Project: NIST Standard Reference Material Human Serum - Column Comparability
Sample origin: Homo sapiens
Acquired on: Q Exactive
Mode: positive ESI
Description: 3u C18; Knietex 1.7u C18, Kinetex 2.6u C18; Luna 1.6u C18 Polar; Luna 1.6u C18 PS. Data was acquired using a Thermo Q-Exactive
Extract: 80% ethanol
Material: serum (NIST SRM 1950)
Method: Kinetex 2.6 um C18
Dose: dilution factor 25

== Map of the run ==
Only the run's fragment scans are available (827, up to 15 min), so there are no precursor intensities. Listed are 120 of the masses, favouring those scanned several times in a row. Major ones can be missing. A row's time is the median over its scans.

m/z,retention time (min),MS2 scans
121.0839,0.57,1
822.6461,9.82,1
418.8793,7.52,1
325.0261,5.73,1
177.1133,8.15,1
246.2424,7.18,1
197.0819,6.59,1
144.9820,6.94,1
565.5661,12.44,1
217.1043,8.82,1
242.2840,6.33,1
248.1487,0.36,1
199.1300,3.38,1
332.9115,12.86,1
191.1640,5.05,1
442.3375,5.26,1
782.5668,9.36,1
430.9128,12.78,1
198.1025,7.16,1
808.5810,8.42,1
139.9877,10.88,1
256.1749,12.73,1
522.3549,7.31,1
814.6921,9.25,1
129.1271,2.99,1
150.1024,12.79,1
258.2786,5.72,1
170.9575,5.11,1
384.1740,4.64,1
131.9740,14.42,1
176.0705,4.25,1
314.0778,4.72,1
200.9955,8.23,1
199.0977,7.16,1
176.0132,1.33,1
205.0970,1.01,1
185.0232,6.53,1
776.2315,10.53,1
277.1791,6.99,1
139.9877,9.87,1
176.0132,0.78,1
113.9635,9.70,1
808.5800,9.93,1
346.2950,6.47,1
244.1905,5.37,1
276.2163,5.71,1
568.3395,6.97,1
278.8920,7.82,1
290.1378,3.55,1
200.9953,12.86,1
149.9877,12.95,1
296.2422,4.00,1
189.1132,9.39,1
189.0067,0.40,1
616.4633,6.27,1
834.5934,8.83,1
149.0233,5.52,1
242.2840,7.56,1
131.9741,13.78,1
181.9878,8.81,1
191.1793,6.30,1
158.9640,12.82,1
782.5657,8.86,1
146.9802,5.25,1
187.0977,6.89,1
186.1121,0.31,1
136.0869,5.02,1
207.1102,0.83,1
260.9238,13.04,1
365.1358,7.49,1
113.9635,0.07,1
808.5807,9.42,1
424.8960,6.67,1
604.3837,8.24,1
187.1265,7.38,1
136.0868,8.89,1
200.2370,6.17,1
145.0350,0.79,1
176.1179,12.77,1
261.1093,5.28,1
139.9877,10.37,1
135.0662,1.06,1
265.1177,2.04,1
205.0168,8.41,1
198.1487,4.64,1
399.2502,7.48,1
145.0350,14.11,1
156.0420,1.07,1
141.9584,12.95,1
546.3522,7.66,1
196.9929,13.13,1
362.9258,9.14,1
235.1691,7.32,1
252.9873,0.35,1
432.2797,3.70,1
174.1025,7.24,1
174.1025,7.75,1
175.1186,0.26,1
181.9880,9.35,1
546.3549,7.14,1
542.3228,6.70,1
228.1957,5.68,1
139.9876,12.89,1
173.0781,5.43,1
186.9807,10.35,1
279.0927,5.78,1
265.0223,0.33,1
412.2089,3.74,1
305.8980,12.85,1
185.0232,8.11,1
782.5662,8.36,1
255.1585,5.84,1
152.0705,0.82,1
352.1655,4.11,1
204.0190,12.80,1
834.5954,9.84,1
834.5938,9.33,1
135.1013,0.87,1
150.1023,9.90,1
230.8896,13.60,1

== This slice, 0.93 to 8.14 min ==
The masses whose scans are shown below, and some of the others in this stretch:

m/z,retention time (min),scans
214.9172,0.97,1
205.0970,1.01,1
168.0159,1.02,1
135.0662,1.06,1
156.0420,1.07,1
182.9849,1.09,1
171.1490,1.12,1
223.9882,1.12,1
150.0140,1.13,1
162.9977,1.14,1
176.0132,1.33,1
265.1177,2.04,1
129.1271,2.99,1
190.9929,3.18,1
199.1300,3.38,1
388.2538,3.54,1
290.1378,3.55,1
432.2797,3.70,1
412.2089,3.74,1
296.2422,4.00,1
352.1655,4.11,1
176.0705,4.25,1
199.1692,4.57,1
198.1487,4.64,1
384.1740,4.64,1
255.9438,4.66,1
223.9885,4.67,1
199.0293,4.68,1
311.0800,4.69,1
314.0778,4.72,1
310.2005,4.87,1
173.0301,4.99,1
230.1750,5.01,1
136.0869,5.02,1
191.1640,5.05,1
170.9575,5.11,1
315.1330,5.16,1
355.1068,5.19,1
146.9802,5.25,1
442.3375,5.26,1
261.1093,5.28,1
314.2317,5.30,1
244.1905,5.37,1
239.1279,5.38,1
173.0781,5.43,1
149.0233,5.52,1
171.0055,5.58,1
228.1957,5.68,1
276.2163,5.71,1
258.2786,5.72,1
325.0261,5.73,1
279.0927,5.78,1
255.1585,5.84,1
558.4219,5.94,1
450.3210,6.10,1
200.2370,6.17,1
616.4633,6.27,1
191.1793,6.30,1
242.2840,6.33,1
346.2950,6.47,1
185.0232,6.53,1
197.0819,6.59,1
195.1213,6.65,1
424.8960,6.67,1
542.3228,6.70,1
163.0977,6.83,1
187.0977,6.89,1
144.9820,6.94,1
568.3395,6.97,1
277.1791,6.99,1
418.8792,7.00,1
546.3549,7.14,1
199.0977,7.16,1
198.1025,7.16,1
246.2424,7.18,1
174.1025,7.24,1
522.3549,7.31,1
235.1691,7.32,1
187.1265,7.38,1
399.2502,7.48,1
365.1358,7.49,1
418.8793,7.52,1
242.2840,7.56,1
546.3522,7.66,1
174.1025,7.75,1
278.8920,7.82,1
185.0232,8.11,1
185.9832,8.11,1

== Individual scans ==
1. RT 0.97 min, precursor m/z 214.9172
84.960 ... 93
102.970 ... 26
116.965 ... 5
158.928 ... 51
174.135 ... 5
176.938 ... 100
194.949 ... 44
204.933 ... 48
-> Likely inorganic or metal-containing ion. Confidence 0.80.

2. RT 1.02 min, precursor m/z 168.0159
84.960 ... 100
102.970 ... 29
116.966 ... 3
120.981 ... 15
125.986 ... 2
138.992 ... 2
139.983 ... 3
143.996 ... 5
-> Likely inorganic or metal-containing ion. Confidence 0.80.

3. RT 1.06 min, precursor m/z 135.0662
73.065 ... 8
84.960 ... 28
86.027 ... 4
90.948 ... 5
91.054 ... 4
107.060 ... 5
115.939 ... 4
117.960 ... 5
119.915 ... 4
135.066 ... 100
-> Ion formula probably C6H7N4+. This scan alone may not settle the call.

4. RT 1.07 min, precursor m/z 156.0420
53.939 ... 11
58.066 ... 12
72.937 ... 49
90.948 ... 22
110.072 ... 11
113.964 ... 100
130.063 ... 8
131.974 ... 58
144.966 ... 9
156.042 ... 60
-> Likely inorganic or metal-containing ion. This scan alone may not settle the call. Confidence 0.78.

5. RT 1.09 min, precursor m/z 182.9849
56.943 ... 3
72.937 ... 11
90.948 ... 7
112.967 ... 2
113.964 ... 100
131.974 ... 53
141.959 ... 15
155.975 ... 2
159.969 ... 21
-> Likely inorganic or metal-containing ion. Confidence 0.80.

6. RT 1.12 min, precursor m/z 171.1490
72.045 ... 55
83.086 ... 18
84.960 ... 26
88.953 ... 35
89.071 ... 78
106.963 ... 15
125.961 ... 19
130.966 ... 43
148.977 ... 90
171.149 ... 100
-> Ion formula probably C9H19N2O+.

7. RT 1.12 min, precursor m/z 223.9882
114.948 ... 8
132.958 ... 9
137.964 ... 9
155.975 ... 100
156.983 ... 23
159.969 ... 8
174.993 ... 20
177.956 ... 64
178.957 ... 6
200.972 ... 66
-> Likely inorganic or metal-containing ion. Confidence 0.80.

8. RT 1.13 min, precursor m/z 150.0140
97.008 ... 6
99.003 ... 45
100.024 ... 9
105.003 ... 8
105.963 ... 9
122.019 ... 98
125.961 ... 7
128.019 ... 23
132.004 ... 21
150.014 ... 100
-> Precursor loses H2O to 132.004, CO to 122.019.

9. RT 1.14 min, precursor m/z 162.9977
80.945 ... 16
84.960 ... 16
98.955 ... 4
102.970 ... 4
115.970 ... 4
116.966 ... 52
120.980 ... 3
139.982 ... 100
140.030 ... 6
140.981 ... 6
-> Likely inorganic or metal-containing ion. Confidence 0.80.

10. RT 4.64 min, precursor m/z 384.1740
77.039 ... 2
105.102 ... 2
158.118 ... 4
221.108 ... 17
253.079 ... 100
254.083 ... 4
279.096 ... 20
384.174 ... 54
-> Best structure, with high confidence: Quetiapine, OCCOCCN1CCN(C2=Nc3ccccc3Sc3ccccc32)CC1 (C21H25N3O2S, [M+H]+). Confidence 0.92. Likely class: Benzothiazepines.
Peak assignments:
  384.174 C21H26N3O2S+ precursor
  279.096 C17H15N2S+
  253.079 C15H13N2S+
  221.108 C15H13N2+
  158.118 C8H16NO2+
Structure candidates for C21H25N3O2S [M+H]+, most likely first:
  Quetiapine, OCCOCCN1CCN(C2=Nc3ccccc3Sc3ccccc32)CC1: 0.92
  something else: 0.08

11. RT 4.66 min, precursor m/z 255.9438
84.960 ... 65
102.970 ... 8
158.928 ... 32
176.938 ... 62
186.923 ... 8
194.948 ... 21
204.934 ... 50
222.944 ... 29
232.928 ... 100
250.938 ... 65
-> Likely inorganic or metal-containing ion. Confidence 0.80.

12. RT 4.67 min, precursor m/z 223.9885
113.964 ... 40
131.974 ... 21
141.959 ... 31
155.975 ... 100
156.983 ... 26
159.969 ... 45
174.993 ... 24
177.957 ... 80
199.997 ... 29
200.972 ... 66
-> Likely inorganic or metal-containing ion. Confidence 0.80.

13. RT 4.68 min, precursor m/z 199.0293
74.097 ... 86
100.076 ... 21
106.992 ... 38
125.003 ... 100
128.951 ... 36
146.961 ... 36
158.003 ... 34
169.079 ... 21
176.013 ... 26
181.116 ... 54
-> Likely inorganic or metal-containing ion. This scan alone may not settle the call. Confidence 0.78.

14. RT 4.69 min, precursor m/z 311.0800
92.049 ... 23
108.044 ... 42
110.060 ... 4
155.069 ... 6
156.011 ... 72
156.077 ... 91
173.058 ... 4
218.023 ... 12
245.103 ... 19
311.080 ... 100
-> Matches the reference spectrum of Sulfadimethoxine. Formula C12H14N4O4S, ion [M+H]+, structure COc1cc(NS(=O)(=O)c2ccc(N)cc2)nc(OC)n1. The spectrum does not separate it from Sulfadoxine (COc1ncnc(NS(=O)(=O)c2ccc(N)cc2)c1OC). Class: Benzenoids / Benzene and substituted derivatives.
Peak assignments:
  311.080 C12H15N4O4S+ precursor
  245.103 C12H13N4O2+ loss of H2O2S
  218.023 C6H8N3O4S+ loss of C6H7N
  156.077 C6H10N3O2+
  156.011 C6H6NO2S+
  110.060 C6H8NO+
  108.044 C6H6NO+
  92.049 C6H6N+

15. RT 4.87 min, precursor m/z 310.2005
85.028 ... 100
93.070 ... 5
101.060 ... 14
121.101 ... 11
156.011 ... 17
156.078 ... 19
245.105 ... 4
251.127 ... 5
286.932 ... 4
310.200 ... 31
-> Lipid: CAR 10:3 (C17H27NO4, [M+H]+).
Peak assignments:
  310.200 C17H28NO4+ precursor
  251.127 C14H19O4+ loss of C3H9N
  121.101 C9H13+
  101.060 C5H9O2+
  93.070 C7H9+
  85.028 C4H5O2+

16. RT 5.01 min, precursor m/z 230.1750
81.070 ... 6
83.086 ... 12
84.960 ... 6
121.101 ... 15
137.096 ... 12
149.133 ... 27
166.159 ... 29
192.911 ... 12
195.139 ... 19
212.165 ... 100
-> Ion C12H24NO3+, likely [M+H]+ of C12H23NO3; structure open. Confidence 0.95. Likely class: Fatty Acyls.
Peak assignments:
  212.165 C12H22NO2+ loss of H2O
  195.139 C12H19O2+ loss of H2O + NH3
  166.159 C11H20N+ loss of CH2O2 + H2O
  149.133 C11H17+
  137.096 C9H13O+
  121.101 C9H13+
  83.086 C6H11+
  81.070 C6H9+
Structure candidates for C12H23NO3 [M+H]+, most likely first:
  12-amino-12-oxododecanoic acid, NC(=O)CCCCCCCCCCC(=O)O (in silico): 0.21
  something else: 0.79

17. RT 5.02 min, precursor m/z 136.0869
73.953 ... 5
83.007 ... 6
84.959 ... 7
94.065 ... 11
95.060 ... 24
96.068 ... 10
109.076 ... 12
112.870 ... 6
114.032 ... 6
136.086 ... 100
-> Ion formula C7H10N3+; adduct and structure open. Confidence 0.97.
Peak assignments:
  136.086 C7H10N3+ precursor
  109.076 C6H9N2+ loss of HCN
  95.060 C5H7N2+ loss of C2H3N
  94.065 C6H8N+ loss of CH2N2

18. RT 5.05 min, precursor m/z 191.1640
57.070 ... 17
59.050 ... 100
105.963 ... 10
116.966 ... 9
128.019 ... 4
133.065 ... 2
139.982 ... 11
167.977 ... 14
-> Ion C10H23O3+, likely [M+H]+ of C10H22O3; structure open. Confidence 0.99. Likely class: Organooxygen compounds.
Peak assignments:
  59.050 C3H7O+
  57.070 C4H9+
Structure candidates for C10H22O3 [M+H]+, most likely first:
  1-(1-butoxypropan-2-yloxy)propan-2-ol, CCCCOCC(C)OCC(C)O: 0.21
  3-(3-butoxypropoxy)propan-1-ol, CCCCOCCCOCCCO (in silico): 0.05
  2-(2-butoxypropoxy)propan-1-ol, CCCCOC(C)COC(C)CO: 0.04
  something else: 0.70

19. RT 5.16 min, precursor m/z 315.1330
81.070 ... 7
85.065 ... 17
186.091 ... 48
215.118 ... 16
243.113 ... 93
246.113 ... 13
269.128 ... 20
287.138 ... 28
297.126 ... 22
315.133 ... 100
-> Ion formula C17H19N2O4+; adduct and structure open. Confidence 0.98.
Peak assignments:
  315.133 C17H19N2O4+ precursor
  287.138 C16H19N2O3+ loss of CO
  269.128 C16H17N2O2+ loss of CH2O2
  246.113 C14H16NO3+ loss of C3H3NO
  243.113 C14H15N2O2+ loss of C3H4O2
  215.118 C13H15N2O+
  186.091 C12H12NO+
  85.065 C5H9O+
  81.070 C6H9+

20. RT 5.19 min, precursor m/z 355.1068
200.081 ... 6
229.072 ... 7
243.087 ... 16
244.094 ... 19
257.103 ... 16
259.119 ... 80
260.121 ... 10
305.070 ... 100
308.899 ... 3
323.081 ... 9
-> Ion C14H19N4O5S+, likely [M+H]+ of C14H18N4O5S; structure open. Confidence 0.97.
Peak assignments:
  323.081 C13H15N4O4S+ loss of CH4O
  305.070 C13H13N4O3S+
  259.119 C13H15N4O2+ loss of CH4O3S
  257.103 C13H13N4O2+
  243.087 C12H11N4O2+
  229.072 C11H9N4O2+
  200.081 C11H10N3O+

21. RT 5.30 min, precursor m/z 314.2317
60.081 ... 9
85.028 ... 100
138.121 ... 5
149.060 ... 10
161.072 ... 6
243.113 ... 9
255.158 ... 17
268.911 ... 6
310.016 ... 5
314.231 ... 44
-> [M+H]+ of CAR 10:1, C17H31NO4 (rule-based lipid annotation).
Peak assignments:
  314.231 C17H32NO4+ precursor
  255.158 C14H23O4+ loss of C3H9N
  149.060 C9H9O2+
  85.028 C4H5O2+
  60.081 C3H10N+

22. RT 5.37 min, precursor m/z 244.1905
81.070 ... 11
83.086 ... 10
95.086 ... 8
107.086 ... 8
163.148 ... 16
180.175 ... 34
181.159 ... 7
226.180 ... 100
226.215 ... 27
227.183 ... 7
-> Ion C13H26NO3+, likely [M+H]+ of C13H25NO3; structure open. Confidence 0.98. Likely class: Fatty Acyls.
Peak assignments:
  226.180 C13H24NO2+ loss of H2O
  181.159 C12H21O+ loss of CH5NO2
  180.175 C12H22N+ loss of CH2O2 + H2O
  163.148 C12H19+
  107.086 C8H11+
  95.086 C7H11+
  83.086 C6H11+
  81.070 C6H9+
Structure candidates for C13H25NO3 [M+H]+, most likely first:
  13-amino-13-oxotridecanoic acid, NC(=O)CCCCCCCCCCCC(=O)O (in silico): 0.21
  something else: 0.79

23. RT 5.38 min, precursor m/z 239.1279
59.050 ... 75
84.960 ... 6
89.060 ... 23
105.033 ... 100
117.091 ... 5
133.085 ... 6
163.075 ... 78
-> Ion C13H19O4+, likely [M+H]+ of C13H18O4; structure open. Confidence 0.98.
Peak assignments:
  163.075 C10H11O2+ loss of C3H8O2
  133.085 C6H13O3+
  117.091 C6H13O2+
  105.033 C7H5O+
  89.060 C4H9O2+
  59.050 C3H7O+
Structure candidates for C13H18O4 [M+H]+, most likely first:
  2-[2-(2-methoxyethoxy)ethoxy]-1-phenylethanone, COCCOCCOCC(=O)c1ccccc1: 0.14
  1-(2-hydroxypropoxy)propan-2-yl benzoate, CC(O)COCC(C)OC(=O)c1ccccc1: 0.09
  something else: 0.77

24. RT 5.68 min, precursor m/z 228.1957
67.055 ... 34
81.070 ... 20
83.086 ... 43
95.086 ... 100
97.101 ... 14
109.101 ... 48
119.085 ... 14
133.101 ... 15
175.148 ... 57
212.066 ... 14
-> Ion formula C13H26NO2+; adduct and structure open. Confidence 1.00.
Peak assignments:
  175.148 C13H19+ loss of 2 H2O + NH3
  133.101 C10H13+
  119.085 C9H11+
  109.101 C8H13+
  97.101 C7H13+
  95.086 C7H11+
  83.086 C6H11+
  81.070 C6H9+
  67.055 C5H7+

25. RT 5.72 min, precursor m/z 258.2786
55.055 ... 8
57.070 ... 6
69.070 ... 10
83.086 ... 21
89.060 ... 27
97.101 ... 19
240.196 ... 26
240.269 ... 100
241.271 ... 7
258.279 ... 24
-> Ion C16H36NO+, likely [M+H]+ of C16H35NO; structure open. Confidence 0.95.
Peak assignments:
  258.279 C16H36NO+ precursor
  240.269 C16H34N+ loss of H2O
  97.101 C7H13+
  83.086 C6H11+
  69.070 C5H9+
  57.070 C4H9+
  55.055 C4H7+
Structure candidates for C16H35NO [M+H]+, most likely first:
  1-aminohexadecan-2-ol, CCCCCCCCCCCCCCC(O)CN: 0.22
  CCCCCCCCCCCCC(O)CCCN (in silico): 0.03
  something else: 0.75

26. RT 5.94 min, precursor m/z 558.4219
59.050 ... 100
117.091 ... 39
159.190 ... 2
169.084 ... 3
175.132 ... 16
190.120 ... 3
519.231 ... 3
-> Best structure, with high confidence: PPG (9), CC(O)COC(C)COC(C)COC(C)COC(C)COC(C)COC(C)COC(C)COC(C)CO (C27H56O10, [M+NH4]+). Confidence 0.97. Likely class: Organooxygen compounds.
Peak assignments:
  175.132 C9H19O3+
  117.091 C6H13O2+
  59.050 C3H7O+
Structure candidates for C27H56O10 [M+NH4]+, most likely first:
  PPG (9), CC(O)COC(C)COC(C)COC(C)COC(C)COC(C)COC(C)COC(C)COC(C)CO: 0.97
  something else: 0.03

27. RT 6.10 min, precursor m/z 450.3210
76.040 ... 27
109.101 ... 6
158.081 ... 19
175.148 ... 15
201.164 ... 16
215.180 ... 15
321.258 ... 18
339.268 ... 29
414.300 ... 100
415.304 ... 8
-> Level 2: Glycoursodeoxycholic acid | C26H43NO5 | [M+H]+ | CC(CCC(=O)NCC(=O)O)C1CCC2C3C(O)CC4CC(O)CCC4(C)C3CCC12C. (Lipids and lipid-like molecules / Steroids and steroid derivatives).
Peak assignments:
  414.300 C26H40NO3+ loss of 2 H2O
  339.268 C24H35O+
  321.258 C24H33+
  215.180 C16H23+
  201.164 C15H21+
  175.148 C13H19+
  158.081 C7H12NO3+ (piece *C(C)CCC(=O)NCC(=O)O)
  76.040 C2H6NO2+

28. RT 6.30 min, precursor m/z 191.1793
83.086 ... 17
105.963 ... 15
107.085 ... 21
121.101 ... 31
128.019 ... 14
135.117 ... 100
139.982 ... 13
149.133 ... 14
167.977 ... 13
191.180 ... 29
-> Ion formula C14H23+; adduct and structure open. Confidence 1.00.
Peak assignments:
  191.180 C14H23+ precursor
  149.133 C11H17+ loss of C3H6
  135.117 C10H15+ loss of C4H8
  121.101 C9H13+ loss of C5H10
  107.085 C8H11+ loss of C6H12
  83.086 C6H11+
Structure candidates for C14H24O [M+H-H2O]+, most likely first:
  CC(C)=CC1(O)C2(C)CCC(C2)C1(C)C: 0.08
  2-methyl-4-(2,6,6-trimethylcyclohexen-1-yl)but-3-en-2-ol, CC1=C(C=CC(C)(C)O)C(C)(C)CCC1: 0.04
  1,2,3,3,5,6-hexamethylbicyclo[2.2.2]oct-5-en-2-ol, CC1=C(C)C2(C)CCC1C(C)(C)C2(C)O: 0.03
  something else: 0.85

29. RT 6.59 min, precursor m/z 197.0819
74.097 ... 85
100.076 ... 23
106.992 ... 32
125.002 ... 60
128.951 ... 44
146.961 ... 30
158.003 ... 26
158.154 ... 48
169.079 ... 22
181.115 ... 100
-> Unknown.

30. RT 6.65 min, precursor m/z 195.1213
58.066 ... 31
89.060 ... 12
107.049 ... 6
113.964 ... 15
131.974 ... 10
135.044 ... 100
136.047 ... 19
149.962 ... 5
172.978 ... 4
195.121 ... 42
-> [M]+ of C11H16NO2; best candidate, uncertain: (4-carboxyphenyl)methyl-trimethylazanium, C[N+](C)(C)Cc1ccc(C(=O)O)cc1. The selected precursor is its M+1 isotope peak. Confidence 0.52.

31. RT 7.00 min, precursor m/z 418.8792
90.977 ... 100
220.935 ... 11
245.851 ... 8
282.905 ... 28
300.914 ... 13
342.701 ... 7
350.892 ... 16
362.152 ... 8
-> Likely inorganic or metal-containing ion. Confidence 0.80.

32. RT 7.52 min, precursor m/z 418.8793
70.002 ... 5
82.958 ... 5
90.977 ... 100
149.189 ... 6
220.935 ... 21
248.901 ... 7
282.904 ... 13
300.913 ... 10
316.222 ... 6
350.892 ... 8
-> Likely inorganic or metal-containing ion. Confidence 0.80.

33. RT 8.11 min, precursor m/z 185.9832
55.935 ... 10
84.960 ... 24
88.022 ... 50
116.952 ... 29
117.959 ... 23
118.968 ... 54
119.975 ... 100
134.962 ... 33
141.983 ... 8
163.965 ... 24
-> Likely inorganic or metal-containing ion. Confidence 0.80.

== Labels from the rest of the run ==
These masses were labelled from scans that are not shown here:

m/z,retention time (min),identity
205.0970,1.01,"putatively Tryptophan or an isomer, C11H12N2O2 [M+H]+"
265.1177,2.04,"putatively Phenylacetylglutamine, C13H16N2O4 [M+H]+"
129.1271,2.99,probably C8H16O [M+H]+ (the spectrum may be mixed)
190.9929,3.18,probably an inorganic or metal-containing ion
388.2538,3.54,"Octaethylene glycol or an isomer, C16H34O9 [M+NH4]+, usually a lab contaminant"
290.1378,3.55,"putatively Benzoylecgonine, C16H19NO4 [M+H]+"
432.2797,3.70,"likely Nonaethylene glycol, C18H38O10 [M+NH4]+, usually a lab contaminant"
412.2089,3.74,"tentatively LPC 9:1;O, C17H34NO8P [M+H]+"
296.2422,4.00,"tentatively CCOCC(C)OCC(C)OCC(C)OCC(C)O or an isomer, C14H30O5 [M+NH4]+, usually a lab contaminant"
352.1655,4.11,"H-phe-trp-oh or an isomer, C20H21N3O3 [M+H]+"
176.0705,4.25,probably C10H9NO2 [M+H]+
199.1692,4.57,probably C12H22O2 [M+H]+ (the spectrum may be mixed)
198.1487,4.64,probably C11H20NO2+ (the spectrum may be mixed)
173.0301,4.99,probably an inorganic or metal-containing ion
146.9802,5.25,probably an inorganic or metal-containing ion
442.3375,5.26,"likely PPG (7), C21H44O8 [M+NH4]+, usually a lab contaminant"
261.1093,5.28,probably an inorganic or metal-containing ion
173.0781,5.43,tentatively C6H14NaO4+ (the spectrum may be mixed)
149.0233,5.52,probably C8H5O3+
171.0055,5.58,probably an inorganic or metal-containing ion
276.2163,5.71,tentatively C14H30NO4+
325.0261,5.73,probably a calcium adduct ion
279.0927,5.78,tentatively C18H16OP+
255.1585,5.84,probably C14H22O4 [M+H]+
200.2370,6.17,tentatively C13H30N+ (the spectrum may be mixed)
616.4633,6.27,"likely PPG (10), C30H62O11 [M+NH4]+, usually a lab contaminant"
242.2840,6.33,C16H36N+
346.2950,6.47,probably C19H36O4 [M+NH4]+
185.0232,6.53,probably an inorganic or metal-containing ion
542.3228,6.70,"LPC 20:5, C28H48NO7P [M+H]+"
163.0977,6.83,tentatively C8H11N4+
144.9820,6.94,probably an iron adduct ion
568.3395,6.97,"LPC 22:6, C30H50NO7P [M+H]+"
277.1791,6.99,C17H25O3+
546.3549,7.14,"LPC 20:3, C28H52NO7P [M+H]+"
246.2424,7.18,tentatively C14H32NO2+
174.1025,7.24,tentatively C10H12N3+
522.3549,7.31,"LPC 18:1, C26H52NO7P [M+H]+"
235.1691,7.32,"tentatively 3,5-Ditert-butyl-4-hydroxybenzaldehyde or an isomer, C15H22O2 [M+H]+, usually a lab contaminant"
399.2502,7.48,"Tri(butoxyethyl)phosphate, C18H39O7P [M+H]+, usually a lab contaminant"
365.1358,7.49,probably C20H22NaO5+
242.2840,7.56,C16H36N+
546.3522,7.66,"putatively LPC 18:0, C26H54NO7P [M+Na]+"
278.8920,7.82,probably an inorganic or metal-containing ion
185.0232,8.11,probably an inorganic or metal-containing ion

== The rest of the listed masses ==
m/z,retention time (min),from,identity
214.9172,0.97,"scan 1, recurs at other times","probably an inorganic or metal-containing ion (perhaps background, or a peak's tail)"
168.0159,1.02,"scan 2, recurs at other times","probably an inorganic or metal-containing ion (perhaps background, or a peak's tail)"
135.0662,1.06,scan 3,tentatively C6H7N4+
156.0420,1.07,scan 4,probably an inorganic or metal-containing ion
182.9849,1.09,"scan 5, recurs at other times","probably an inorganic or metal-containing ion (perhaps background, or a peak's tail)"
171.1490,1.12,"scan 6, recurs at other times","tentatively C9H19N2O+ (perhaps background, or a peak's tail)"
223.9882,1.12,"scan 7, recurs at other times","probably an inorganic or metal-containing ion (perhaps background, or a peak's tail)"
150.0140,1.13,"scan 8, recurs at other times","unlabelled (perhaps background, or a peak's tail)"
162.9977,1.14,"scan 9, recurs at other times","probably an inorganic or metal-containing ion (perhaps background, or a peak's tail)"
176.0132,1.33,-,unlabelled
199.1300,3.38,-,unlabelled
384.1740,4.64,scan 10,"Quetiapine, C21H25N3O2S [M+H]+"
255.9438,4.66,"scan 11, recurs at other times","probably an inorganic or metal-containing ion (perhaps background, or a peak's tail)"
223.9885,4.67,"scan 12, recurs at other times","probably an inorganic or metal-containing ion (perhaps background, or a peak's tail)"
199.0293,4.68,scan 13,probably an inorganic or metal-containing ion
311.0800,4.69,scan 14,"putatively Sulfadimethoxine or an isomer, C12H14N4O4S [M+H]+, often an added standard"
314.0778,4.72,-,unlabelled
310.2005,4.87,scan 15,"CAR 10:3, C17H27NO4 [M+H]+"
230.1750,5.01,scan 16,probably C12H23NO3 [M+H]+
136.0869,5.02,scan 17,C7H10N3+
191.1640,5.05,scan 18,probably C10H22O3 [M+H]+
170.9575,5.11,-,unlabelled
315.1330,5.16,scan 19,C17H19N2O4+
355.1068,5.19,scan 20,probably C14H18N4O5S [M+H]+
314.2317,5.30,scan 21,"CAR 10:1, C17H31NO4 [M+H]+"
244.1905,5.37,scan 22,probably C13H25NO3 [M+H]+
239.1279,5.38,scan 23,probably C13H18O4 [M+H]+
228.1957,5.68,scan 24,C13H26NO2+
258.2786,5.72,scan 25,probably C16H35NO [M+H]+
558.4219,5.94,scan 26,"PPG (9), C27H56O10 [M+NH4]+, usually a lab contaminant"
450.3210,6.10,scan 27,"putatively Glycoursodeoxycholic acid, C26H43NO5 [M+H]+"
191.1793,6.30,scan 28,C14H23+
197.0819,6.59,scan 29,unlabelled
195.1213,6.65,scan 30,perhaps an isotope peak of C11H16NO2+
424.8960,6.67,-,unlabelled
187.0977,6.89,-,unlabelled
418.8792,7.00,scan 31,probably an inorganic or metal-containing ion
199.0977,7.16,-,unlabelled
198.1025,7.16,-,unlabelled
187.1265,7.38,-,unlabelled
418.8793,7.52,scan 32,probably an inorganic or metal-containing ion
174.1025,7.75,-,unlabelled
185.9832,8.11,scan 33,probably an inorganic or metal-containing ion